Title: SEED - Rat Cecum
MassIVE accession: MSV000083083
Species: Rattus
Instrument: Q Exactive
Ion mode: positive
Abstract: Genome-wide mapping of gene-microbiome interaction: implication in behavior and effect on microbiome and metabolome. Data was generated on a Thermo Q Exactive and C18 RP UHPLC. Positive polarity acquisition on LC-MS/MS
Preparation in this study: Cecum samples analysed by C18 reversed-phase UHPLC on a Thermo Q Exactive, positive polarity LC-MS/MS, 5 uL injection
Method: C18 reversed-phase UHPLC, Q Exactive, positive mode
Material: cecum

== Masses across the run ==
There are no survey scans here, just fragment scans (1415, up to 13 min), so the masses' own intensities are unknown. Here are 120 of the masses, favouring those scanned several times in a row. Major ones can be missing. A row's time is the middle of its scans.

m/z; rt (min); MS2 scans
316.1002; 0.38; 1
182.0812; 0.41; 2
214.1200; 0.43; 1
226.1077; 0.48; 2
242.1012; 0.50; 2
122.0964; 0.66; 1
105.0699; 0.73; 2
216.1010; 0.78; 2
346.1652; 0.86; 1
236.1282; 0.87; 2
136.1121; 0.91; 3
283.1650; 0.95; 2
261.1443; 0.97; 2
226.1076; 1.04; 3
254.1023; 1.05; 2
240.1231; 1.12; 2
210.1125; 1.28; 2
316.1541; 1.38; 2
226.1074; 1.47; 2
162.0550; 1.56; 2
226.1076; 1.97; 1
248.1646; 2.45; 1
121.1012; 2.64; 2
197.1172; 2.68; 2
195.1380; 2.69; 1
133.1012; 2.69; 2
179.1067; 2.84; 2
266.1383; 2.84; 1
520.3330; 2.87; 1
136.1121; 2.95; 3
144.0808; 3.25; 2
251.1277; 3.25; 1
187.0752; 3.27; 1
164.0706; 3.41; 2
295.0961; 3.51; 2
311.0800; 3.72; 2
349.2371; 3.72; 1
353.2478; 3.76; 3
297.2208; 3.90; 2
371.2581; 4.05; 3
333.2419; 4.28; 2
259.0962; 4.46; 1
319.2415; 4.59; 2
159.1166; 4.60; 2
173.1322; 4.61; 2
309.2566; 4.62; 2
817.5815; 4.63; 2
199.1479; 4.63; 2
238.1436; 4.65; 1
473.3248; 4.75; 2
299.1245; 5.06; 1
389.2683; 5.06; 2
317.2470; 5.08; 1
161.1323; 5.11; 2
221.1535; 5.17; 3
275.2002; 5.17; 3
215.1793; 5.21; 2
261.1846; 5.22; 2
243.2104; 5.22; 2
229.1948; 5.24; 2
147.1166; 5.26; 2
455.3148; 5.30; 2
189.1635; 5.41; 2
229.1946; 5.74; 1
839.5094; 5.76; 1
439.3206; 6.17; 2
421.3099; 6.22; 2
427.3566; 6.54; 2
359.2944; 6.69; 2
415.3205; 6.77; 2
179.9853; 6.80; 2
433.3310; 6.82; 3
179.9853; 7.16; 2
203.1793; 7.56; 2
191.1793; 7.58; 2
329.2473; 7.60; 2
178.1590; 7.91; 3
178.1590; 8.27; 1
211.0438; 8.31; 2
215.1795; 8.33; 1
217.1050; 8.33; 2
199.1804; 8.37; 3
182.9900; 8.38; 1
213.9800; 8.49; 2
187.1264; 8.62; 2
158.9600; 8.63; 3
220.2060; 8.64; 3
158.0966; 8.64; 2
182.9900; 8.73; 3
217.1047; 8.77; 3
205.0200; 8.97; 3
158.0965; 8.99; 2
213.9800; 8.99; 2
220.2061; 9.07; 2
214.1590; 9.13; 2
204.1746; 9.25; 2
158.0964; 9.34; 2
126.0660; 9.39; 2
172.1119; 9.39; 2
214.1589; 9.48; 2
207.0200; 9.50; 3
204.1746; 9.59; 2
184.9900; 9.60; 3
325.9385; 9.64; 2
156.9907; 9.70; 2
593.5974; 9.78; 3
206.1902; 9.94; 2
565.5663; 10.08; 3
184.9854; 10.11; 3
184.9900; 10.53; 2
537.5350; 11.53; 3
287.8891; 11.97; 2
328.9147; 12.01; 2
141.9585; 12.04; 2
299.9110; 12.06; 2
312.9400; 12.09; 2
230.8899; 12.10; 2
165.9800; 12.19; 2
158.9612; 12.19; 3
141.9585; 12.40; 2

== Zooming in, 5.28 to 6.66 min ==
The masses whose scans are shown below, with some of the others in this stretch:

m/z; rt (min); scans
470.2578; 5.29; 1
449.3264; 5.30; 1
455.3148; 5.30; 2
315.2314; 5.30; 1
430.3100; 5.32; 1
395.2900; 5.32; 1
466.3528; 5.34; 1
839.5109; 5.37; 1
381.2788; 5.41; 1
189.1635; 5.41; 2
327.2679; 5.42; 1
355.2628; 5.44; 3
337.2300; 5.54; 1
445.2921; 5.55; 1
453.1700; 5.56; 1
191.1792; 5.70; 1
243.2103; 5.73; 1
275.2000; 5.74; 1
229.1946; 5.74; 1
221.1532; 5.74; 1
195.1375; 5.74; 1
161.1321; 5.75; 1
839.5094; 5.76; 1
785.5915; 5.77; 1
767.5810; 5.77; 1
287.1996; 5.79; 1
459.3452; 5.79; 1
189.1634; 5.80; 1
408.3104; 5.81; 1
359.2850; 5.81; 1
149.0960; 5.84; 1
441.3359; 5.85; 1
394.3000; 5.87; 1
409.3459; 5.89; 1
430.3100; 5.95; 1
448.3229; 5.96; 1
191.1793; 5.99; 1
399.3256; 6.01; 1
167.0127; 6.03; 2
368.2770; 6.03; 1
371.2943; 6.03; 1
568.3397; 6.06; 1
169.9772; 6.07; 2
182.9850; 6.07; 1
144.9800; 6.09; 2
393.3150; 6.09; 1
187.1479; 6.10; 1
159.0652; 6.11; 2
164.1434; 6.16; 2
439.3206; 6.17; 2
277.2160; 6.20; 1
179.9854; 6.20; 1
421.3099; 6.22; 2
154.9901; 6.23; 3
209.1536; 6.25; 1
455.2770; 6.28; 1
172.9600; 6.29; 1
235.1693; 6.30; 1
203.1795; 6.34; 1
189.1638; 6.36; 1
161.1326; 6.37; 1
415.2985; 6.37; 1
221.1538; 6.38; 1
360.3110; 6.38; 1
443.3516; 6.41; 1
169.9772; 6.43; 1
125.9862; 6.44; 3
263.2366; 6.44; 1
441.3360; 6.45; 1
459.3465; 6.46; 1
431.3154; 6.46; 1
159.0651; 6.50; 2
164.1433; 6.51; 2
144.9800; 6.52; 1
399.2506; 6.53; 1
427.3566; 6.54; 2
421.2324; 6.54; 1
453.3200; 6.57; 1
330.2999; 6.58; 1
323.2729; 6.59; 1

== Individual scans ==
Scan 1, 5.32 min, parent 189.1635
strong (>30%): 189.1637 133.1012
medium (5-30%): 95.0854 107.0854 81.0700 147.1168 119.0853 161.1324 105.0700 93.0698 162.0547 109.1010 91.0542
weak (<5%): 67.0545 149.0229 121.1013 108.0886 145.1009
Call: Ion formula C14H21+; adduct and structure open. (p = 1.00).
Peak formulas, by exact mass: 67.0545 = C5H7+; 81.0700 = C6H9+; 91.0542 = C7H7+ (C7H14 lost); 93.0698 = C7H9+ (C7H12 lost); 95.0854 = C7H11+ (C7H10 lost); 105.0700 = C8H9+ (C6H12 lost); 107.0854 = C8H11+ (C6H10 lost); 109.1010 = C8H13+ (C6H8 lost); 119.0853 = C9H11+ (C5H10 lost); 121.1013 = C9H13+ (C5H8 lost); 133.1012 = C10H13+ (C4H8 lost); 145.1009 = C11H13+ (C3H8 lost); 147.1168 = C11H15+ (C3H6 lost); 161.1324 = C12H17+ (C2H4 lost); 189.1637 = precursor

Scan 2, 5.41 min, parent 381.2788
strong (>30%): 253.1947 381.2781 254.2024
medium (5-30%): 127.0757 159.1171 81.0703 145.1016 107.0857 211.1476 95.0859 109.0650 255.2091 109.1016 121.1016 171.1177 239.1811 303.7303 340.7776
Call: Tentative composition C26H37O2+. (p = 0.73).
Peak formulas, by exact mass: 81.0703 = C6H9+; 95.0859 = C7H11+; 107.0857 = C8H11+; 109.0650 = C7H9O+; 109.1016 = C8H13+; 121.1016 = C9H13+; 127.0757 = C7H11O2+; 145.1016 = C11H13+; 159.1171 = C12H15+; 171.1177 = C13H15+; 211.1476 = C16H19+; 253.1947 = C19H25+; 254.2024 = C19H26+•; 381.2781 = precursor

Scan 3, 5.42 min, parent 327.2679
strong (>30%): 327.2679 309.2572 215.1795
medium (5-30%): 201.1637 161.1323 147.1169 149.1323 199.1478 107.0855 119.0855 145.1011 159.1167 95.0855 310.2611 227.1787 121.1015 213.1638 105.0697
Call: Ion formula C23H35O+; adduct and structure open. (p = 1.00). Likely class: Steroids and steroid derivatives.
Ranked candidates for C23H34O [M+H]+: C=C1C=CCC23CCC4C(CCC5CC(O)CCC54C)C2CCC13, p=0.07; C#CC(C)C1CCC2C3CC=C4CC(O)CCC4(C)C3CCC12C, p=0.06; CC1CC(O)CC2CCC3=C4CCC5CCCCC5C4=CCC3C12, p=0.03; other, p=0.84
Peak formulas, by exact mass: 95.0855 = C7H11+; 105.0697 = C8H9+; 107.0855 = C8H11+; 119.0855 = C9H11+; 121.1015 = C9H13+; 145.1011 = C11H13+; 147.1169 = C11H15+; 149.1323 = C11H17+; 159.1167 = C12H15+; 161.1323 = C12H17+; 199.1478 = C15H19+; 201.1637 = C15H21+; 213.1638 = C16H21+; 215.1795 = C16H23+; 227.1787 = C17H23+; 309.2572 = C23H33+ (H2O lost); 327.2679 = precursor

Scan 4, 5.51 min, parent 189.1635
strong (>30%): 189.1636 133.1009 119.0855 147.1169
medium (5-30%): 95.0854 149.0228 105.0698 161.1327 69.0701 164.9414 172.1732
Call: Ion formula C14H21+; adduct and structure open. (p = 1.00).
Peak formulas, by exact mass: 69.0701 = C5H9+; 95.0854 = C7H11+ (C7H10 lost); 105.0698 = C8H9+ (C6H12 lost); 119.0855 = C9H11+ (C5H10 lost); 133.1009 = C10H13+ (C4H8 lost); 147.1169 = C11H15+ (C3H6 lost); 161.1327 = C12H17+ (C2H4 lost); 189.1636 = precursor

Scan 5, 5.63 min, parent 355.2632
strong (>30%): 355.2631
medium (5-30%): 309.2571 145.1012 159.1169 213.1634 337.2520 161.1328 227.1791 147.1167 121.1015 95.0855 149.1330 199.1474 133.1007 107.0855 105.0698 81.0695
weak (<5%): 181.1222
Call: Ion formula C24H35O2+; adduct and structure open. (p = 1.00). Likely class: Steroids and steroid derivatives.
Peak formulas, by exact mass: 81.0695 = C6H9+; 95.0855 = C7H11+; 105.0698 = C8H9+; 107.0855 = C8H11+; 121.1015 = C9H13+; 133.1007 = C10H13+; 145.1012 = C11H13+; 147.1167 = C11H15+; 149.1330 = C11H17+; 159.1169 = C12H15+; 161.1328 = C12H17+; 181.1222 = C11H17O2+; 199.1474 = C15H19+; 213.1634 = C16H21+; 227.1791 = C17H23+; 309.2571 = C23H33+ (CH2O2 lost); 337.2520 = C24H33O+ (H2O lost); 355.2631 = precursor

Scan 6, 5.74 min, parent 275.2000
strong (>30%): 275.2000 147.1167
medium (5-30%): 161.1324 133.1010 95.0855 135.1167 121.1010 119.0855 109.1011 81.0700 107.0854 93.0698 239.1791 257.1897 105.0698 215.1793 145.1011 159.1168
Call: Ion formula C18H27O2+; adduct and structure open. (p = 1.00). Likely class: Fatty Acyls.
Peak formulas, by exact mass: 81.0700 = C6H9+; 93.0698 = C7H9+; 95.0855 = C7H11+; 105.0698 = C8H9+; 107.0854 = C8H11+; 109.1011 = C8H13+; 119.0855 = C9H11+; 121.1010 = C9H13+; 133.1010 = C10H13+; 135.1167 = C10H15+; 145.1011 = C11H13+; 147.1167 = C11H15+; 159.1168 = C12H15+; 161.1324 = C12H17+; 215.1793 = C16H23+ (C2H4O2 lost); 239.1791 = C18H23+ (2 H2O lost); 257.1897 = C18H25O+ (H2O lost); 275.2000 = precursor

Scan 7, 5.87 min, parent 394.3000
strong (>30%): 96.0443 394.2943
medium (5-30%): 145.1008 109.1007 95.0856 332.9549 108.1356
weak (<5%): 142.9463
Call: Small ions: 145.1008 C11H13+, 109.1007 C8H13+, 96.0443 C5H6NO+, 95.0856 C7H11+. Formula: undetermined. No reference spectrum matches.

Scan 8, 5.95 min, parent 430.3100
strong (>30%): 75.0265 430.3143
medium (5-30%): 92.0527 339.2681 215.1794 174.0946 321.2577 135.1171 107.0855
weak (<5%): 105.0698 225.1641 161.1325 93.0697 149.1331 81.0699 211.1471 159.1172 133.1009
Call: Small ions: 135.1171 C10H15+, 107.0855 C8H11+. Formula: undetermined. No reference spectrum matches.

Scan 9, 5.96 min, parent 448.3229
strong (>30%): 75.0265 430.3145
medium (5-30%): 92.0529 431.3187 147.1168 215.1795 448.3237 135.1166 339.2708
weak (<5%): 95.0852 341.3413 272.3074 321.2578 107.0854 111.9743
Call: Tentative composition C27H46NO2S+. (p = 0.58).
Ranked candidates for C27H47NO3S [M+H-H2O]+: CSCCNC(=O)CCC(C)C1CCC2C3C(O)CC4CC(O)CCC4(C)C3CCC12C, p=0.41; CSCCNC(=O)CCC(C)C1CCC2C3CCC4CC(O)CCC4(C)C3CC(O)C12C, p=0.05; other, p=0.54
Peak formulas, by exact mass: 75.0265 = C3H7S+; 92.0529 = C3H10NS+; 95.0852 = C7H11+; 107.0854 = C8H11+; 135.1166 = C10H15+; 147.1168 = C11H15+; 215.1795 = C16H23+; 321.2578 = C24H33+; 339.2708 = C21H39OS+; 430.3145 = C27H44NOS+ (H2O lost); 448.3237 = precursor

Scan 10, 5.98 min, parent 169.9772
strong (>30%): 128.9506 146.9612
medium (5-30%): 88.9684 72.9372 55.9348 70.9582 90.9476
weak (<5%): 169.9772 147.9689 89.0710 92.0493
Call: Reads as inorganic or metal-containing ion. (p = 0.80)

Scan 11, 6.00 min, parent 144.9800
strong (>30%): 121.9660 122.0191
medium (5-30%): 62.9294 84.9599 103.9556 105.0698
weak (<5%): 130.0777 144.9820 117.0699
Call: Reads as inorganic or metal-containing ion. (p = 0.80)

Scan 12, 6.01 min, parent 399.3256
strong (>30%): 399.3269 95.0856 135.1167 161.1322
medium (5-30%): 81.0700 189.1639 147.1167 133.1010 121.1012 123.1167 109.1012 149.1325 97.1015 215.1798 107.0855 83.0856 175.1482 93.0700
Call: Likely formula C27H46O4 ([M+H-2H2O]+, ion C27H43O2+). (p = 0.71). Likely class: Steroids and steroid derivatives.
Ranked candidates: 3beta,7beta-Dihydroxy-5beta-cholestan-26-oic acid, CC(CCCC(C)C1CCC2C3C(O)CC4CC(O)CCC4(C)C3CCC12C)C(=O)O as [M+H-2H2O]+, p=0.20; 3-hydroxy-5-cholestenoic acid, CC(CCCC(C)C1CCC2C3CC=C4CC(O)CCC4(C)C3CCC12C)C(=O)O as [M+H-H2O]+, p=0.20; other, p=0.60
Peak formulas, by exact mass: 81.0700 = C6H9+; 83.0856 = C6H11+; 93.0700 = C7H9+; 95.0856 = C7H11+; 97.1015 = C7H13+; 107.0855 = C8H11+; 109.1012 = C8H13+; 121.1012 = C9H13+; 123.1167 = C9H15+; 133.1010 = C10H13+; 135.1167 = C10H15+; 147.1167 = C11H15+; 149.1325 = C11H17+; 161.1322 = C12H17+; 175.1482 = C13H19+; 189.1639 = C14H21+; 215.1798 = C16H23+; 399.3269 = precursor

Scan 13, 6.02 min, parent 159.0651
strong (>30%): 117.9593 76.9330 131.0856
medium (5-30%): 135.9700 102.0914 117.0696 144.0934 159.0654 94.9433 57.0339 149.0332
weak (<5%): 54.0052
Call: Reads as inorganic or metal-containing ion. This scan alone may not settle the call. (p = 0.78)

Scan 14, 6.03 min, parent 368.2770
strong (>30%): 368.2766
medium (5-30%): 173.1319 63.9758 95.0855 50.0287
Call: Tentative composition C19H39NNaO4+. This ion alone may not settle the call. (p = 0.84).
Peak formulas, by exact mass: 95.0855 = C7H11+; 173.1319 = C13H17+; 368.2766 = precursor

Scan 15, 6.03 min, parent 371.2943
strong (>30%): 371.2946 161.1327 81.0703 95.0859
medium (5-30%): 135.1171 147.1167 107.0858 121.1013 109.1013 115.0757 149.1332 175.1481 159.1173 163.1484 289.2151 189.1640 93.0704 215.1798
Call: [M+H-2H2O]+ of C25H42O4; probably Methyl Deoxycholate, COC(=O)CCC(C)C1CCC2C3CCC4CC(O)CCC4(C)C3CC(O)C12C or a near isomer. (p = 0.78). Likely class: Steroids and steroid derivatives.
Ranked candidates: Methyl Deoxycholate, COC(=O)CCC(C)C1CCC2C3CCC4CC(O)CCC4(C)C3CC(O)C12C as [M+H-2H2O]+, p=0.27; COC(=O)CCC(C)C1CCC2C3C(O)CC4CC(O)CCC4(C)C3CCC12C as [M+H-2H2O]+, p=0.06; COC(=O)CCC(C)C1CCC2C3CCC4C=CCCC4(C)C3CC(O)C12C as [M+H-H2O]+, p=0.05; COC(=O)CCC(C)C1CCC2C3CCC4CC(O)CCC4(C)C3C(O)CC12C as [M+H-2H2O]+, p=0.05; CC(CCC(=O)O)C1(C)CCC2C3C(O)CC4CC(O)CCC4(C)C3CCC21C as [M+H-2H2O]+, p=0.03; other, p=0.54
Peak formulas, by exact mass: 81.0703 = C6H9+; 93.0704 = C7H9+; 95.0859 = C7H11+; 107.0858 = C8H11+; 109.1013 = C8H13+; 115.0757 = C6H11O2+; 121.1013 = C9H13+; 135.1171 = C10H15+; 147.1167 = C11H15+; 149.1332 = C11H17+; 159.1173 = C12H15+; 161.1327 = C12H17+; 163.1484 = C12H19+; 175.1481 = C13H19+; 189.1640 = C14H21+; 215.1798 = C16H23+; 289.2151 = C19H29O2+ (C6H10 lost); 371.2946 = precursor

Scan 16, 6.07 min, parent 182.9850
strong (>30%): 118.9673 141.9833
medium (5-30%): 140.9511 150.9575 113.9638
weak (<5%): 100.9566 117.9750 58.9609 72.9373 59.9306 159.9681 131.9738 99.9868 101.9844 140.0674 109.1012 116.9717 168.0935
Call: Reads as inorganic or metal-containing ion. (p = 0.80)

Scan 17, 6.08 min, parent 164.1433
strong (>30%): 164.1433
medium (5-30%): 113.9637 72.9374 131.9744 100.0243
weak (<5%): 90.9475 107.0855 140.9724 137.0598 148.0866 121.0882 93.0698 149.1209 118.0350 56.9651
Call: Reads as inorganic or metal-containing ion. This scan alone may not settle the call. (p = 0.78)

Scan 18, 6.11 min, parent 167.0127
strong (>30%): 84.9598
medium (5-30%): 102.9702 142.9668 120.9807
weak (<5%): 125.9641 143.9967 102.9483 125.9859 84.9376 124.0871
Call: Reads as inorganic or metal-containing ion. (p = 0.80)

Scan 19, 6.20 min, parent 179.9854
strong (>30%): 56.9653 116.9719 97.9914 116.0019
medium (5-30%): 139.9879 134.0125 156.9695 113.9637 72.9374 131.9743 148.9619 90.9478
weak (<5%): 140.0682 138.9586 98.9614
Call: Reads as inorganic or metal-containing ion. (p = 0.80)

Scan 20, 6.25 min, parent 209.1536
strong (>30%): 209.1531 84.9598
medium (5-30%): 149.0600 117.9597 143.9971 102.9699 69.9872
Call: Tentative composition C13H21O2+. This scan alone may not settle the call.

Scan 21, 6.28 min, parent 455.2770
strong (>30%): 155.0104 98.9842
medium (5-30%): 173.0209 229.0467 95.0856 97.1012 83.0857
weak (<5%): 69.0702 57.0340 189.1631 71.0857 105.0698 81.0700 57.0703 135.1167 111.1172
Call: A weak lead: LPG O-15:1, C21H43O8P, [M+H]+. (p = 0.51).
Peak formulas, by exact mass: 83.0857 = C6H11+; 95.0856 = C7H11+; 97.1012 = C7H13+; 98.9842 = H4O4P+; 155.0104 = C3H8O5P+; 173.0209 = C3H10O6P+; 229.0467 = C6H14O7P+

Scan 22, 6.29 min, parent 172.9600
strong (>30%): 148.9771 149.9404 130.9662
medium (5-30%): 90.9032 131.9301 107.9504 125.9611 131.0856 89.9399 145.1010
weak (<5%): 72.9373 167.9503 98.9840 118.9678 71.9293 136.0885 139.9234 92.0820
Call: Reads as inorganic or metal-containing ion. (p = 0.80)

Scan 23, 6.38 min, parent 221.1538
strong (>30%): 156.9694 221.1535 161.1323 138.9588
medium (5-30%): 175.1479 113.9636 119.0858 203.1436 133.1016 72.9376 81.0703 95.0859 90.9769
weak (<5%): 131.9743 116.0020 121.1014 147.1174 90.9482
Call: Likely formula C14H20O2 ([M+H]+, ion C14H21O2+).

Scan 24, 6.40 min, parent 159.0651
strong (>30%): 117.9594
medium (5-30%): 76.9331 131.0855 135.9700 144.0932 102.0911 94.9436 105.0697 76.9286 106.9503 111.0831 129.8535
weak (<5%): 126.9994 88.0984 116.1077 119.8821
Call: Reads as inorganic or metal-containing ion. (p = 0.80)

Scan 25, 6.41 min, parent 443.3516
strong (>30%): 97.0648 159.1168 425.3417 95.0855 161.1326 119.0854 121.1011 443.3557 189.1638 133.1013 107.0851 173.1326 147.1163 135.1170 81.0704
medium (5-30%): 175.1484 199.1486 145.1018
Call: Likely formula C29H46O3 ([M+H]+, ion C29H47O3+). (p = 0.81).
Peak formulas, by exact mass: 81.0704 = C6H9+; 95.0855 = C7H11+; 97.0648 = C6H9O+; 107.0851 = C8H11+; 119.0854 = C9H11+; 121.1011 = C9H13+; 133.1013 = C10H13+; 135.1170 = C10H15+; 145.1018 = C11H13+; 147.1163 = C11H15+; 159.1168 = C12H15+; 161.1326 = C12H17+; 173.1326 = C13H17+; 175.1484 = C13H19+; 189.1638 = C14H21+; 199.1486 = C15H19+; 425.3417 = C29H45O2+ (H2O lost); 443.3557 = precursor

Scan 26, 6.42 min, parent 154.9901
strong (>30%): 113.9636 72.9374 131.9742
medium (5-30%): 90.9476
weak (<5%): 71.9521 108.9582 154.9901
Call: Reads as inorganic or metal-containing ion. (p = 0.80)

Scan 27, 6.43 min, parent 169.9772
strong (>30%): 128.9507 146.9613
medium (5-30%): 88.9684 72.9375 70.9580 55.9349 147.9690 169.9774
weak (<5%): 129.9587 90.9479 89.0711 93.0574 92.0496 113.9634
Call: Reads as inorganic or metal-containing ion. (p = 0.80)

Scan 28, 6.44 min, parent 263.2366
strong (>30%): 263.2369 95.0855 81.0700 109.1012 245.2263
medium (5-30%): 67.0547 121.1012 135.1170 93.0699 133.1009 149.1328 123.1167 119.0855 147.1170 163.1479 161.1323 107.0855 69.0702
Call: Ion formula C18H31O+; adduct and structure open. (p = 1.00). Likely class: Fatty Acyls.
Peak formulas, by exact mass: 67.0547 = C5H7+; 69.0702 = C5H9+; 81.0700 = C6H9+; 93.0699 = C7H9+; 95.0855 = C7H11+; 107.0855 = C8H11+; 109.1012 = C8H13+; 119.0855 = C9H11+; 121.1012 = C9H13+; 123.1167 = C9H15+; 133.1009 = C10H13+; 135.1170 = C10H15+; 147.1170 = C11H15+; 149.1328 = C11H17+; 161.1323 = C12H17+; 163.1479 = C12H19+; 245.2263 = C18H29+ (H2O lost); 263.2369 = precursor

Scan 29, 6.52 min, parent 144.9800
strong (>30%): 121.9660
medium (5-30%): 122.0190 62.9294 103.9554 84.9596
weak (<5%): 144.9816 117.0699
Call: Reads as inorganic or metal-containing ion. (p = 0.80)

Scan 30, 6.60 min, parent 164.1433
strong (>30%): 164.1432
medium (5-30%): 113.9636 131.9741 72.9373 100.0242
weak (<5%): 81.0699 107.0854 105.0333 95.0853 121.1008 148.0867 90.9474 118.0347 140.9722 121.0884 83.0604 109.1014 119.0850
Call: Reads as inorganic or metal-containing ion. This scan alone may not settle the call. (p = 0.78)

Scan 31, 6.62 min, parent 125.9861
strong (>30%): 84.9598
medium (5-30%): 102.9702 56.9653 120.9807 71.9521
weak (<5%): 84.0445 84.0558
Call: Reads as calcium adduct ion (CaC3H4NO2+). (p = 0.65)

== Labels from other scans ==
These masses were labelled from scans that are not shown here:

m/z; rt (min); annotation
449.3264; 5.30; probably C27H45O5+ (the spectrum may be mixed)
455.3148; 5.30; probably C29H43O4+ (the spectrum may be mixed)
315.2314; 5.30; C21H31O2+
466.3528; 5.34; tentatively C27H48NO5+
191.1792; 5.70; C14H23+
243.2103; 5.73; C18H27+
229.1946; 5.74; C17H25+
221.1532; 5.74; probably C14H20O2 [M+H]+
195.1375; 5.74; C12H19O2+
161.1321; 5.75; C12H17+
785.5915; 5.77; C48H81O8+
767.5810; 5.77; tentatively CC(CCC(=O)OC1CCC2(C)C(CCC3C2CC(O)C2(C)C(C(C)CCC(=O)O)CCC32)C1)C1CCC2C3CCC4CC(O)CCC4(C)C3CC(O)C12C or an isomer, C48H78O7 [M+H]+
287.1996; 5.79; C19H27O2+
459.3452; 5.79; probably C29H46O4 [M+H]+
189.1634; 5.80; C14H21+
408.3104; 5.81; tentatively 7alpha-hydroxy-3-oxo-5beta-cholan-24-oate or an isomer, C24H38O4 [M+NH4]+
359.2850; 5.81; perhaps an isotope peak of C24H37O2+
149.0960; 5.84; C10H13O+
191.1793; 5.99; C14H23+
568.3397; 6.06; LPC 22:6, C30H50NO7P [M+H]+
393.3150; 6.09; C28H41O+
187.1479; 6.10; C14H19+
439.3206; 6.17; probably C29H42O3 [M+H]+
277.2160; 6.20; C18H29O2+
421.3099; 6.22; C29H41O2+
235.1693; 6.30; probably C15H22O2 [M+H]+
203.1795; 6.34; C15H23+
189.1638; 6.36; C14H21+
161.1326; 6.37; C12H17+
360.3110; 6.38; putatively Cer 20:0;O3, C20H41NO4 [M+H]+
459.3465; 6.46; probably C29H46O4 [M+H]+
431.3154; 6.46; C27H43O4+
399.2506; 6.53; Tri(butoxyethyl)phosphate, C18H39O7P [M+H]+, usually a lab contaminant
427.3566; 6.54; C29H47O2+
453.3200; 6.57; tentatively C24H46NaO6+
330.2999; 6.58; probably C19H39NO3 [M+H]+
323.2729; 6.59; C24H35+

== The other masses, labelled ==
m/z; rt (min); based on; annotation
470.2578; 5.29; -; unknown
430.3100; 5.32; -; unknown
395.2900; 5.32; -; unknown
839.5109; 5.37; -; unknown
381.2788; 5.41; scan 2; tentatively C26H37O2+
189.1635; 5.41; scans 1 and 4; C14H21+
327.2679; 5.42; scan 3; C23H35O+
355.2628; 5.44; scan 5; C24H35O2+
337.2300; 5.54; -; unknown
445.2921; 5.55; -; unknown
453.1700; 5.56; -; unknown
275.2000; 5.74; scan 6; C18H27O2+
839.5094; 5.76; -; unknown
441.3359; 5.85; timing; probably [M+H-H2O]+ of the molecule that gives 459.3452 (C29H46O4)
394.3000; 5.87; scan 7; unknown
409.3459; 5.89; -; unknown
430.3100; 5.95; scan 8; unknown
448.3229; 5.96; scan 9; tentatively C27H46NO2S+
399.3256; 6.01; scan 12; probably C27H46O4 [M+H-2H2O]+
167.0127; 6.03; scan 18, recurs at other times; probably an inorganic or metal-containing ion (perhaps background, or a peak's tail)
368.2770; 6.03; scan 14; tentatively C19H39NNaO4+
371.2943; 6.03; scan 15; likely Methyl Deoxycholate or an isomer, C25H42O4 [M+H-2H2O]+
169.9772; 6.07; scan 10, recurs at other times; probably an inorganic or metal-containing ion (perhaps background, or a peak's tail)
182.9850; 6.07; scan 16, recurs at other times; probably an inorganic or metal-containing ion (perhaps background, or a peak's tail)
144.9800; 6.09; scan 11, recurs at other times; probably an inorganic or metal-containing ion (perhaps background, or a peak's tail)
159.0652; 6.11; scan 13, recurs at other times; probably an inorganic or metal-containing ion (perhaps background, or a peak's tail)
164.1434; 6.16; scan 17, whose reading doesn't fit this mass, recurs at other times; unknown (perhaps background, or a peak's tail)
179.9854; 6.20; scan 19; probably an inorganic or metal-containing ion
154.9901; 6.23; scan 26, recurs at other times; probably an inorganic or metal-containing ion (perhaps background, or a peak's tail)
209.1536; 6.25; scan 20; tentatively C13H21O2+
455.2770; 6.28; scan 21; tentatively LPG O-15:1, C21H43O8P [M+H]+
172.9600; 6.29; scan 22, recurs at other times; probably an inorganic or metal-containing ion (perhaps background, or a peak's tail)
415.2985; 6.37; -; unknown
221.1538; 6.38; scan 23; probably C14H20O2 [M+H]+
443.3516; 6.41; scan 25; probably C29H46O3 [M+H]+
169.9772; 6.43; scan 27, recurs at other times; probably an inorganic or metal-containing ion (perhaps background, or a peak's tail)
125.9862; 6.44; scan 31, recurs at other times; probably a calcium adduct ion (perhaps background, or a peak's tail)
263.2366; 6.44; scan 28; C18H31O+
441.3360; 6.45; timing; probably [M+H-H2O]+ of the molecule that gives 459.3465 (C29H46O4)
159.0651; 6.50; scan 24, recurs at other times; probably an inorganic or metal-containing ion (perhaps background, or a peak's tail)
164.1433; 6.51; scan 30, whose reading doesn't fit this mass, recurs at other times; unknown (perhaps background, or a peak's tail)
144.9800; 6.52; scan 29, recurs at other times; probably an inorganic or metal-containing ion (perhaps background, or a peak's tail)
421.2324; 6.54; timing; probably [M+Na]+ of the molecule that gives 399.2506 (Tri(butoxyethyl)phosphate), usually a lab contaminant

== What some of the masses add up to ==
- At 5.79 min, 2 masses probably come from one molecule, C29H46O4: 459.3452 [M+H]+ and 441.3359 [M+H-H2O]+.
- At 6.46 min, 2 masses probably come from one molecule, C29H46O4: 459.3465 [M+H]+ and 441.3360 [M+H-H2O]+.
- At 6.53 min, 2 masses probably come from one molecule, Tri(butoxyethyl)phosphate (C18H39O7P), usually a lab contaminant: 399.2506 [M+H]+ and 421.2324 [M+Na]+.